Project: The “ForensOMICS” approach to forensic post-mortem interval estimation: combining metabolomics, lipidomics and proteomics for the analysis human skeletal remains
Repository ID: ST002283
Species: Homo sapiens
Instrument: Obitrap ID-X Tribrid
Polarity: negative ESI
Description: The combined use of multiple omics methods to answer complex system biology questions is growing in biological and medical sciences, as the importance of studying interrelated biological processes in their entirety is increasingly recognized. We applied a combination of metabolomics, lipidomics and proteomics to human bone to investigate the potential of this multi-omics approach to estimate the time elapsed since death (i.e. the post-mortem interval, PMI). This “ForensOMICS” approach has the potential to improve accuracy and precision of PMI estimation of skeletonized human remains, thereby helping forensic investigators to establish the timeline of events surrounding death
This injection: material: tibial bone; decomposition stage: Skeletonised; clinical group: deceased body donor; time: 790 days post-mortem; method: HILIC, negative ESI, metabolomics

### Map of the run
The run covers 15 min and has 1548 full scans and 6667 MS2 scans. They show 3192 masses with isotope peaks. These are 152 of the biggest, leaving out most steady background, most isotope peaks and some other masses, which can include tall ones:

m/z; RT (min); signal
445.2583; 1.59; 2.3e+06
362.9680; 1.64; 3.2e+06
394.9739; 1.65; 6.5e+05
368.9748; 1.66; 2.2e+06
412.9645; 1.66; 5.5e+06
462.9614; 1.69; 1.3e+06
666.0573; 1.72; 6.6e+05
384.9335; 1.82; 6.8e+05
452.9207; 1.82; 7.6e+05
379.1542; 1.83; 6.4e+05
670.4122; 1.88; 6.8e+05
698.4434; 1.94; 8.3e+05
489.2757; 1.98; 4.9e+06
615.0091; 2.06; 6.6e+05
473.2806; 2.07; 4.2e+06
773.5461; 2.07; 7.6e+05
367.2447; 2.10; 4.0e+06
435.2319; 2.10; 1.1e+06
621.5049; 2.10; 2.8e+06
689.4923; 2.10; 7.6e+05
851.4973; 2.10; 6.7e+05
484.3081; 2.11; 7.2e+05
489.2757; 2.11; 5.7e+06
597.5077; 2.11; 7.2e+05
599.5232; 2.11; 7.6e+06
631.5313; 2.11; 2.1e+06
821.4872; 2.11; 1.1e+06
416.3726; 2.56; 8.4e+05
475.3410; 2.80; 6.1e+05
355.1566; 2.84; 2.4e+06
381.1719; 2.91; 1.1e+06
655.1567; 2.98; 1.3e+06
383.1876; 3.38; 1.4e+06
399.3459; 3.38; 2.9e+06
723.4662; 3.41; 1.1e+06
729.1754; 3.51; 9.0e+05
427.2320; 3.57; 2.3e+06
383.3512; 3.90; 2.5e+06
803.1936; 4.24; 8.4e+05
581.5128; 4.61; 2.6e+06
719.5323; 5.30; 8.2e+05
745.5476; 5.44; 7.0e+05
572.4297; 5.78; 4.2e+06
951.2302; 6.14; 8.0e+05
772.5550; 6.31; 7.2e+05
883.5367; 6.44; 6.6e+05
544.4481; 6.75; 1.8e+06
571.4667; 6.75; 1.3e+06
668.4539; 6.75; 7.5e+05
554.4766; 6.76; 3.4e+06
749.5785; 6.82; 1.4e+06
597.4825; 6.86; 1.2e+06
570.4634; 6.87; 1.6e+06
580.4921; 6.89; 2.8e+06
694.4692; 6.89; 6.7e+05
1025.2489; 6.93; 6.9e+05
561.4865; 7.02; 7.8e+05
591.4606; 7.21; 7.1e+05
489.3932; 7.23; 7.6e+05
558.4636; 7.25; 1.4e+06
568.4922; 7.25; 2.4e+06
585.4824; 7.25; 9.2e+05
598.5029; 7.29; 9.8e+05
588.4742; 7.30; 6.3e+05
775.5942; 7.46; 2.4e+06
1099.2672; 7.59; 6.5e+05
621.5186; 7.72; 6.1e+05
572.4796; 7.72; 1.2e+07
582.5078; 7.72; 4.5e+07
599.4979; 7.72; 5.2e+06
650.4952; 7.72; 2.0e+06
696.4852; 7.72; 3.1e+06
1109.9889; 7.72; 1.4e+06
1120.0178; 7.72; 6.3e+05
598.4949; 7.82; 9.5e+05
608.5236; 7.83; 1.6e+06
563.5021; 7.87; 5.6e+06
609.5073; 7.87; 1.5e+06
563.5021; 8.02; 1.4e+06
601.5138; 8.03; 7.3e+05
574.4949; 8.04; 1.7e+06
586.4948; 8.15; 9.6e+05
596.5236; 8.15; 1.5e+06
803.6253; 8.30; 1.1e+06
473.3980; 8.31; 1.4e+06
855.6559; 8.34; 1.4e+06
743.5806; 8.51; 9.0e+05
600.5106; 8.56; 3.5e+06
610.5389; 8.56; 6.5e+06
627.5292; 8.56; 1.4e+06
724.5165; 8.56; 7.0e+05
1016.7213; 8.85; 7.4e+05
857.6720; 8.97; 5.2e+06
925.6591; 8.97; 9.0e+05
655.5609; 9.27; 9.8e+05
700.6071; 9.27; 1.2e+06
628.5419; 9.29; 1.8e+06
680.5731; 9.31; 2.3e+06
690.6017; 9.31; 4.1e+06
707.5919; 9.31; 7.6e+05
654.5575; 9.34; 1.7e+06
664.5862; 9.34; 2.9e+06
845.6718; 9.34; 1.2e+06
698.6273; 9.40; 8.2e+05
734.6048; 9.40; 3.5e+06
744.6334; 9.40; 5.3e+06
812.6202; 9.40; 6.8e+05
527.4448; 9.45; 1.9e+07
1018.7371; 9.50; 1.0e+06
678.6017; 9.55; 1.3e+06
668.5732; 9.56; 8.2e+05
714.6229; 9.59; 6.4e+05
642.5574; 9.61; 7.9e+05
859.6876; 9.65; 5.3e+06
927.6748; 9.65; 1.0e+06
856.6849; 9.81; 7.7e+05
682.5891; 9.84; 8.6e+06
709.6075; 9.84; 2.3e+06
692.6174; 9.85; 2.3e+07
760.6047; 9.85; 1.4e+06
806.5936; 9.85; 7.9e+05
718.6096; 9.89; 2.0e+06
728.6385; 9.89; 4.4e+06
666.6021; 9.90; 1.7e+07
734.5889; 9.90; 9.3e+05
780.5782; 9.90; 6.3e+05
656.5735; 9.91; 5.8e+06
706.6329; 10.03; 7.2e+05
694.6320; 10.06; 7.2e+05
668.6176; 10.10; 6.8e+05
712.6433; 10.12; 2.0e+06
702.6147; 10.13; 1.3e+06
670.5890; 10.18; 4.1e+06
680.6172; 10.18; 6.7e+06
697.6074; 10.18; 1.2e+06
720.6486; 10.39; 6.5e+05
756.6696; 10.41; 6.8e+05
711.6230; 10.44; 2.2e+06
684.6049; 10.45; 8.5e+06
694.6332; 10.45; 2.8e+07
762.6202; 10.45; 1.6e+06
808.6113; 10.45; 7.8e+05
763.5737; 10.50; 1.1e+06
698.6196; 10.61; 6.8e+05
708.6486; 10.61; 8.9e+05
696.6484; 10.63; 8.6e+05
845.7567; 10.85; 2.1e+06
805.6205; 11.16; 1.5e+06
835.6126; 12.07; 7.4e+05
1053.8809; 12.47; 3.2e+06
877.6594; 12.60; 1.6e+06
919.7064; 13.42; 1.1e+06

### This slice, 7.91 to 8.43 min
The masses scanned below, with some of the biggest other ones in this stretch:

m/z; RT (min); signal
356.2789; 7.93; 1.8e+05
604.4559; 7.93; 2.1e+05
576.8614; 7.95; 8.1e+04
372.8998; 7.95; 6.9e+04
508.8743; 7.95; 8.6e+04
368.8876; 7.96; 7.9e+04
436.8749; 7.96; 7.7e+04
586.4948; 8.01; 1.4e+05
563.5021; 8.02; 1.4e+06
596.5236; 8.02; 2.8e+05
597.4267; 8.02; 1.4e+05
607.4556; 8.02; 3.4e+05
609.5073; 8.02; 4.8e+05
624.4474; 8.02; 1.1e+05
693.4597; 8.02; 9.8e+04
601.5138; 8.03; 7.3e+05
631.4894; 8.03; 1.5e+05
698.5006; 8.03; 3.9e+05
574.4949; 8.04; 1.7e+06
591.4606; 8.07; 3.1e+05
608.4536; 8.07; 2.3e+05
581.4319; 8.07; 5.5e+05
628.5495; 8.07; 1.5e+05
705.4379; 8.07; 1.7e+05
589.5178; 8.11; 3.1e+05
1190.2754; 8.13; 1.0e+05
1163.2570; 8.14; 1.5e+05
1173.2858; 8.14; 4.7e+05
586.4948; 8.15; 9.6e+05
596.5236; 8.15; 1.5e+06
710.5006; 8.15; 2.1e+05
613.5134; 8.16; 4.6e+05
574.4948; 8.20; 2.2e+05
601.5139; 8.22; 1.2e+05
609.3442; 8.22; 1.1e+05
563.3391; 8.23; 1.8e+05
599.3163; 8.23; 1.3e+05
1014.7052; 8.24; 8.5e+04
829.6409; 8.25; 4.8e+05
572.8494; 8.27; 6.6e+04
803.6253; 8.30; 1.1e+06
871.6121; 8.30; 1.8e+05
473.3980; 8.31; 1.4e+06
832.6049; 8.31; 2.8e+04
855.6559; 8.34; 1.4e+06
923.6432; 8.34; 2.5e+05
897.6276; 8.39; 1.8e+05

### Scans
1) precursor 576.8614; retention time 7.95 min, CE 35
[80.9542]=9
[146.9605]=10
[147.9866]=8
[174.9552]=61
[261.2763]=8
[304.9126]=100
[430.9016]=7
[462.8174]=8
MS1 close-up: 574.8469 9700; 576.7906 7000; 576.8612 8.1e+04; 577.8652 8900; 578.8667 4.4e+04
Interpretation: Reads as inorganic or metal-containing ion. Estimated probability 0.80.

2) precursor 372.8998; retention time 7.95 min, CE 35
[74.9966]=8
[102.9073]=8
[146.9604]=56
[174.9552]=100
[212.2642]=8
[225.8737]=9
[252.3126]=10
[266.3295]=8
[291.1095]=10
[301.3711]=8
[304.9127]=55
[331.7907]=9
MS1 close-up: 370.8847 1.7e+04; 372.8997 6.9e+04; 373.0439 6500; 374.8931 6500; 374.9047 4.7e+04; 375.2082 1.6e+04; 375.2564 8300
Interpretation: Reads as inorganic or metal-containing ion. Estimated probability 0.80.

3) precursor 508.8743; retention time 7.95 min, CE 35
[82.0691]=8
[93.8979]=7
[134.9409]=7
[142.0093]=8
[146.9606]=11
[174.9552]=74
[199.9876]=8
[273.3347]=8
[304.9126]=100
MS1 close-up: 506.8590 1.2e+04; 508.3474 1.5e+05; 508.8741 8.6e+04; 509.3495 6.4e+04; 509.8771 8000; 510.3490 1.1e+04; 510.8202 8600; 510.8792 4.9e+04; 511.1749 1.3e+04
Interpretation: Reads as inorganic or metal-containing ion. Estimated probability 0.80. The spectrum may be mixed.

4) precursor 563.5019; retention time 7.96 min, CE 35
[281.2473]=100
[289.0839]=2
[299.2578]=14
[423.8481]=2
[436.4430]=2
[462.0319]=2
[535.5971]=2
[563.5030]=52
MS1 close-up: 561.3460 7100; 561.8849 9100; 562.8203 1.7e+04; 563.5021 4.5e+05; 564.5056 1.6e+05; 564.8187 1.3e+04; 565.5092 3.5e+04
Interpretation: Best ion formula, uncertain: C36H67O4-. Estimated probability 0.75.
Assigned peaks: 563.5030: C36H67O4- precursor; 299.2578: C18H35O3-; 281.2473: C18H33O2-

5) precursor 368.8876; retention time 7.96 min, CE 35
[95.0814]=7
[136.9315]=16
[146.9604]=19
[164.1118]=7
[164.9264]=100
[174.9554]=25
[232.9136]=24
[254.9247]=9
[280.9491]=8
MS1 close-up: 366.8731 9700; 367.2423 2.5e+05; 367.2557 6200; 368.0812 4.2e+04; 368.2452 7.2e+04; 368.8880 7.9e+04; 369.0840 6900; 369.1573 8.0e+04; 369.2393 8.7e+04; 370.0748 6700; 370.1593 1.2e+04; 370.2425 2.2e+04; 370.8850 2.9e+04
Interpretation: Reads as inorganic or metal-containing ion. Estimated probability 0.80. The spectrum may be mixed.

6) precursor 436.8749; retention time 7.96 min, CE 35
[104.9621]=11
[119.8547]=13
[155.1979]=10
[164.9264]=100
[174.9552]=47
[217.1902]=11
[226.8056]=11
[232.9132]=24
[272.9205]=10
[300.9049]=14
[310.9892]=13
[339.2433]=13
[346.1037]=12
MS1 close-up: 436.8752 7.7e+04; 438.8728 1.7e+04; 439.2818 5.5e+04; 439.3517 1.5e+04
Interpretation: Reads as inorganic or metal-containing ion. Estimated probability 0.80.

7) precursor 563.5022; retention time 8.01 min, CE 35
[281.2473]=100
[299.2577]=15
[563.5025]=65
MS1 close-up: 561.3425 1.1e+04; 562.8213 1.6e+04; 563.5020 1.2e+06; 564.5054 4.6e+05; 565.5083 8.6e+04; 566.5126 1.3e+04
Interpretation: Ion formula C36H67O4-; adduct and structure open. Estimated probability 0.96.
Assigned peaks: 563.5025: C36H67O4- precursor; 299.2577: C18H35O3-; 281.2473: C18H33O2-

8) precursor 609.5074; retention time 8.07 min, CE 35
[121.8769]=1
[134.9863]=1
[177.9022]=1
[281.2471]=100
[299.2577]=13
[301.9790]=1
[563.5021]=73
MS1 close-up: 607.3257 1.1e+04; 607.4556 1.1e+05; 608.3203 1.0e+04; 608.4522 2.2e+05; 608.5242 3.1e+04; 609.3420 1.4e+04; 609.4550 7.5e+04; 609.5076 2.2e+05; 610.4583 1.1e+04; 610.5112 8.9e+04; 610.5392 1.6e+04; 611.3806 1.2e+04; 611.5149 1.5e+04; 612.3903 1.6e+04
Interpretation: Appears at about the same time as scan 4, and the two masses fit one molecule, C36H68O4, as [M-H]- there and [M+HCOO]- here. The ion is then C37H69O6-.
Assigned peaks: 563.5021: C36H67O4- loss of CH2O2; 299.2577: C18H35O3-; 281.2471: C18H33O2-

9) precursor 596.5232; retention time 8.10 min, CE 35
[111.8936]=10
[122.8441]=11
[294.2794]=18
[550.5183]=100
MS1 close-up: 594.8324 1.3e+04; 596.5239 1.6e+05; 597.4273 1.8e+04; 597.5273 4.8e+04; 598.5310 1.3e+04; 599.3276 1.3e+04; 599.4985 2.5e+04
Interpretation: Ion formula C36H70NO5-; adduct and structure open. Estimated probability 1.00. Class: Sphingolipids.
Assigned peaks: 550.5183: C35H68NO3- loss of CH2O2; 294.2794: C19H36NO-

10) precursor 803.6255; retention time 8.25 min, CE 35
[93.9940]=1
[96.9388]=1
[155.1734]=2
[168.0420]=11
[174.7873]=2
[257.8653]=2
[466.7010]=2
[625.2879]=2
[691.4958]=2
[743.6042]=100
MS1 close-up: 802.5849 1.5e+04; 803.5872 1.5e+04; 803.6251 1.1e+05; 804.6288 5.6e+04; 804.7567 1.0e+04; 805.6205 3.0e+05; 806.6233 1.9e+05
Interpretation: Fragments are those of a sphingomyelin. Mass fits SM 38:1;O2, C43H87N2O6P, as [M+HCOO]-. Sum composition; the individual chains are not resolved.
Assigned peaks: 743.6042: C42H84N2O6P- loss of C2H4O2; 168.0420: C4H11NO4P-

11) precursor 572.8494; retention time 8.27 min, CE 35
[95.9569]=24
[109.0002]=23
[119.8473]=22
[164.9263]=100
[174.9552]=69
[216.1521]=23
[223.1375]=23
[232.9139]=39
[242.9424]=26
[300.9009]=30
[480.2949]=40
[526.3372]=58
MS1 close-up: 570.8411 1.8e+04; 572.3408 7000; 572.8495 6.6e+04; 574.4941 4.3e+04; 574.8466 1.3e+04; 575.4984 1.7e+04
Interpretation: Reads as inorganic or metal-containing ion. Estimated probability 0.65.

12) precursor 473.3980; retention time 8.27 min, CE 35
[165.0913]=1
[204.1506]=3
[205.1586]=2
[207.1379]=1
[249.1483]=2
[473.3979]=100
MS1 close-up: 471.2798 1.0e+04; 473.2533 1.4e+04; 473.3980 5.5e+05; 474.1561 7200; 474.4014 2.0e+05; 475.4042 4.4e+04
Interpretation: Ion C31H53O3-, likely [M-H]- of C31H54O3; structure open. Estimated probability 0.99. Class: Benzene and substituted derivatives.
Assigned peaks: 473.3979: C31H53O3- precursor; 249.1483: C15H21O3-; 207.1379: C13H19O2-; 205.1586: C14H21O-; 165.0913: C10H13O2-
Possible structures for C31H54O3 [M-H]- (probability): 0.46 hexadecyl 3,5-ditert-butyl-4-hydroxybenzoate, CCCCCCCCCCCCCCCCOC(=O)c1cc(C(C)(C)C)c(O)c(C(C)(C)C)c1; 0.12 hexadecyl 3,5-dibutyl-4-hydroxybenzoate, CCCCCCCCCCCCCCCCOC(=O)c1cc(CCCC)c(O)c(CCCC)c1; 0.04 hexadecyl 4-hydroxy-3,5-bis(2-methylpropyl)benzoate, CCCCCCCCCCCCCCCCOC(=O)c1cc(CC(C)C)c(O)c(CC(C)C)c1; 0.38 not listed

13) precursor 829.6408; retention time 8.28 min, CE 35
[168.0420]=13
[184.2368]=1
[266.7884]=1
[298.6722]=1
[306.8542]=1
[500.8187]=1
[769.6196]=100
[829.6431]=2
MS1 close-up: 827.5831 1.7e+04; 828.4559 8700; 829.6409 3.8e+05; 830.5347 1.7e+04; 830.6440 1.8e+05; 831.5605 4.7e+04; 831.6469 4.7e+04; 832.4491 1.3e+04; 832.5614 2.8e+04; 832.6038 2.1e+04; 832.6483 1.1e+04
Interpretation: sphingomyelin; SM 40:2;O2; C45H89N2O6P; [M+HCOO]-. Sum composition; the individual chains are not resolved.
Assigned peaks: 829.6431: C46H90N2O8P- precursor; 769.6196: C44H86N2O6P- loss of C2H4O2; 168.0420: C4H11NO4P-

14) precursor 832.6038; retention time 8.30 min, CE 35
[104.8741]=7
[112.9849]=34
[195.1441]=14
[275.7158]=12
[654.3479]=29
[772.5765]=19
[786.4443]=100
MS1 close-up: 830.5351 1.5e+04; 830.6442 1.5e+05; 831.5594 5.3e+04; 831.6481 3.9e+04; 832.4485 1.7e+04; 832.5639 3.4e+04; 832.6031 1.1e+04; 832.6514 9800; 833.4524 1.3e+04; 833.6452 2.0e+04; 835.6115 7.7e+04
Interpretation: Best ion formula, uncertain: C45H87NO10P-. Some main peaks are unassigned, so the spectrum may be mixed. The spectrum may be mixed.

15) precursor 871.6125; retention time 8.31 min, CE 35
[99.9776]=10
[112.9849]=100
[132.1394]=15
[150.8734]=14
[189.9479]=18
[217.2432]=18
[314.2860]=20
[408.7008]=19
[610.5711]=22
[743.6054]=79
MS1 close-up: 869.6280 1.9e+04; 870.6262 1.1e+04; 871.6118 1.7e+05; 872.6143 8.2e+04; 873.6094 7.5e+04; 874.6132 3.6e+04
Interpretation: Elutes with scan 10, and together they fit one molecule, C43H87N2O6P, as [M+HCOO]- there and [M+HCOO+HCOONa]- here. So this ion is probably C45H89N2NaO10P-.
Assigned peaks: 314.2860: C22H36N-; 132.1394: C7H18NO-; 112.9849: C2H2NaO4-

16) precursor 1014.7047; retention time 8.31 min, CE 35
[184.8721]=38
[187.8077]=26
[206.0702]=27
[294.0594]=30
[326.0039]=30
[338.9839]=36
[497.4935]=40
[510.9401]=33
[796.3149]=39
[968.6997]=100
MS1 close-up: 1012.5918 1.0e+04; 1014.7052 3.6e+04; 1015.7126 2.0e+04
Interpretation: Best ion formula, uncertain: C59H101NO10P-. A better scan would help confirm this. Estimated probability 0.72.
Assigned peaks: 968.6997: C58H99NO8P- loss of CH2O2; 497.4935: C32H65O3-; 326.0039: C12H9NO8P-

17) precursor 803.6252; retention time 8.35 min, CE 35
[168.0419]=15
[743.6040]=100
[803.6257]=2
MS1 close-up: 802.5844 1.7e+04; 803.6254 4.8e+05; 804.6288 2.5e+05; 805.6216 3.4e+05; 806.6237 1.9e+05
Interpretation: Lipid SM 38:1;O2 (C43H87N2O6P, [M+HCOO]-); chains and positions are not fixed. Estimated probability 0.99.
Assigned peaks: 803.6257: C44H88N2O8P- precursor; 743.6040: C42H84N2O6P- loss of C2H4O2; 168.0419: C4H11NO4P-

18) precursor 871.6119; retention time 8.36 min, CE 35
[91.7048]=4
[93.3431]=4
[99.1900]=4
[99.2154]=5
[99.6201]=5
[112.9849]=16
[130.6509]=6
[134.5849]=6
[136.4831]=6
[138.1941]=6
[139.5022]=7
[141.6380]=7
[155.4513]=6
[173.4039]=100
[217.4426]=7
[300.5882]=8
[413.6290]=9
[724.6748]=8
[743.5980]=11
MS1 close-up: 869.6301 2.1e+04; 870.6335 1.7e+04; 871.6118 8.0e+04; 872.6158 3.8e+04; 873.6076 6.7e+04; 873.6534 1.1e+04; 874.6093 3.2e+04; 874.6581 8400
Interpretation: Appears at about the same time as scan 10, and together they fit one molecule, C43H87N2O6P, as [M+HCOO]- there and [M+HCOO+HCOONa]- here. That would make the ion C45H89N2NaO10P-.

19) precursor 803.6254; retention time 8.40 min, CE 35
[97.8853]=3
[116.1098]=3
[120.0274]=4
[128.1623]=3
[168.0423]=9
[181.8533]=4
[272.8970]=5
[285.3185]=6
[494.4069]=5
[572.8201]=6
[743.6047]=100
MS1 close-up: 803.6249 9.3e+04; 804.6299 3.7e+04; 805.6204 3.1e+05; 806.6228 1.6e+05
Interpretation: [M+HCOO]- of SM 38:1;O2, C43H87N2O6P (rule-based lipid annotation).
Assigned peaks: 743.6047: C42H84N2O6P- loss of C2H4O2; 168.0423: C4H11NO4P-

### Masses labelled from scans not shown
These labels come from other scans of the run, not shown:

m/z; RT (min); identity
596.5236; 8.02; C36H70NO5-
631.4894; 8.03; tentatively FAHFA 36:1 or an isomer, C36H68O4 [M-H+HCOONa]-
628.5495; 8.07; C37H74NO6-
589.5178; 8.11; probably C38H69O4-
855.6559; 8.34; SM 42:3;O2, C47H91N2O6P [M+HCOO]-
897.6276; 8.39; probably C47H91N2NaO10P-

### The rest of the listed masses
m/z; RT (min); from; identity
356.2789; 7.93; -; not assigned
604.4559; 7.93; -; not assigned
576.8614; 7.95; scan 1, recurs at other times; probably an inorganic or metal-containing ion (perhaps background, or a peak's tail)
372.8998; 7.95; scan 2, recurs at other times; probably an inorganic or metal-containing ion (perhaps background, or a peak's tail)
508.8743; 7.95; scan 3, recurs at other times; probably an inorganic or metal-containing ion (perhaps background, or a peak's tail)
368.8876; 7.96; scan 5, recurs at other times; probably an inorganic or metal-containing ion (perhaps background, or a peak's tail)
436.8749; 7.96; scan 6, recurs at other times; probably an inorganic or metal-containing ion (perhaps background, or a peak's tail)
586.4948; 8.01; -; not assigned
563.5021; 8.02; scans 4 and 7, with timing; probably [M-H]- of the molecule that gives 631.4894 (tentatively FAHFA 36:1 or an isomer)
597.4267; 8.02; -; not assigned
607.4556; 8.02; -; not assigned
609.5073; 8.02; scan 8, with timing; probably [M+HCOO]- of the molecule that gives 631.4894 (tentatively FAHFA 36:1 or an isomer)
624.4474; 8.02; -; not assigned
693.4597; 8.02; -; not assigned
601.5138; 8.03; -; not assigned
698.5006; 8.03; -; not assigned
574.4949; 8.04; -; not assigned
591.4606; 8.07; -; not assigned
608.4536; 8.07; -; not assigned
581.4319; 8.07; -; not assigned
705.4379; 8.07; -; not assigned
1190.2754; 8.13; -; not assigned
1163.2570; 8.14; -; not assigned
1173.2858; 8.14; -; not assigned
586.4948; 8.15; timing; probably [M+Cl]- of the molecule that gives 596.5236 (C35H69NO3)
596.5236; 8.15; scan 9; C36H70NO5-, which with 586.4948 and 613.5134 fits [M+HCOO]- of C35H69NO3
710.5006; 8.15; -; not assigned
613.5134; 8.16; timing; probably [M+NO3]- of the molecule that gives 596.5236 (C35H69NO3)
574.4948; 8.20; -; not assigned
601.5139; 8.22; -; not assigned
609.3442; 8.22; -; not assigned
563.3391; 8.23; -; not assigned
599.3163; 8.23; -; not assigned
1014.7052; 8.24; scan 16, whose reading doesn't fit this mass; not assigned
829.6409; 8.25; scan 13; SM 40:2;O2, C45H89N2O6P [M+HCOO]-
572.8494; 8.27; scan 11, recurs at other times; probably an inorganic or metal-containing ion (perhaps background, or a peak's tail)
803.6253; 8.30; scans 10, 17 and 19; SM 38:1;O2, C43H87N2O6P [M+HCOO]-
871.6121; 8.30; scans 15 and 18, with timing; probably [M+HCOO+HCOONa]- of the molecule that gives 803.6253 (SM 38:1;O2)
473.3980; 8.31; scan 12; probably C31H54O3 [M-H]-
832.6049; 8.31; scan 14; tentatively C45H87NO10P- (the spectrum may be mixed)
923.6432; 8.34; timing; probably [M+HCOO+HCOONa]- of the molecule that gives 855.6559 (SM 42:3;O2)

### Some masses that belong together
- At 8.03 min, 3 masses probably come from one molecule, tentatively FAHFA 36:1 or an isomer (C36H68O4): 631.4894 [M-H+HCOONa]-, 563.5021 [M-H]- and 609.5073 [M+HCOO]-.
- At 8.15 min, 3 masses probably come from one molecule, C35H69NO3: 596.5236 [M+HCOO]-, 586.4948 [M+Cl]- and 613.5134 [M+NO3]-.
- At 8.30 min, 2 masses probably come from one molecule, SM 38:1;O2 (C43H87N2O6P): 803.6253 [M+HCOO]- and 871.6121 [M+HCOO+HCOONa]-.
- At 8.34 min, 2 masses probably come from one molecule, SM 42:3;O2 (C47H91N2O6P): 855.6559 [M+HCOO]- and 923.6432 [M+HCOO+HCOONa]-.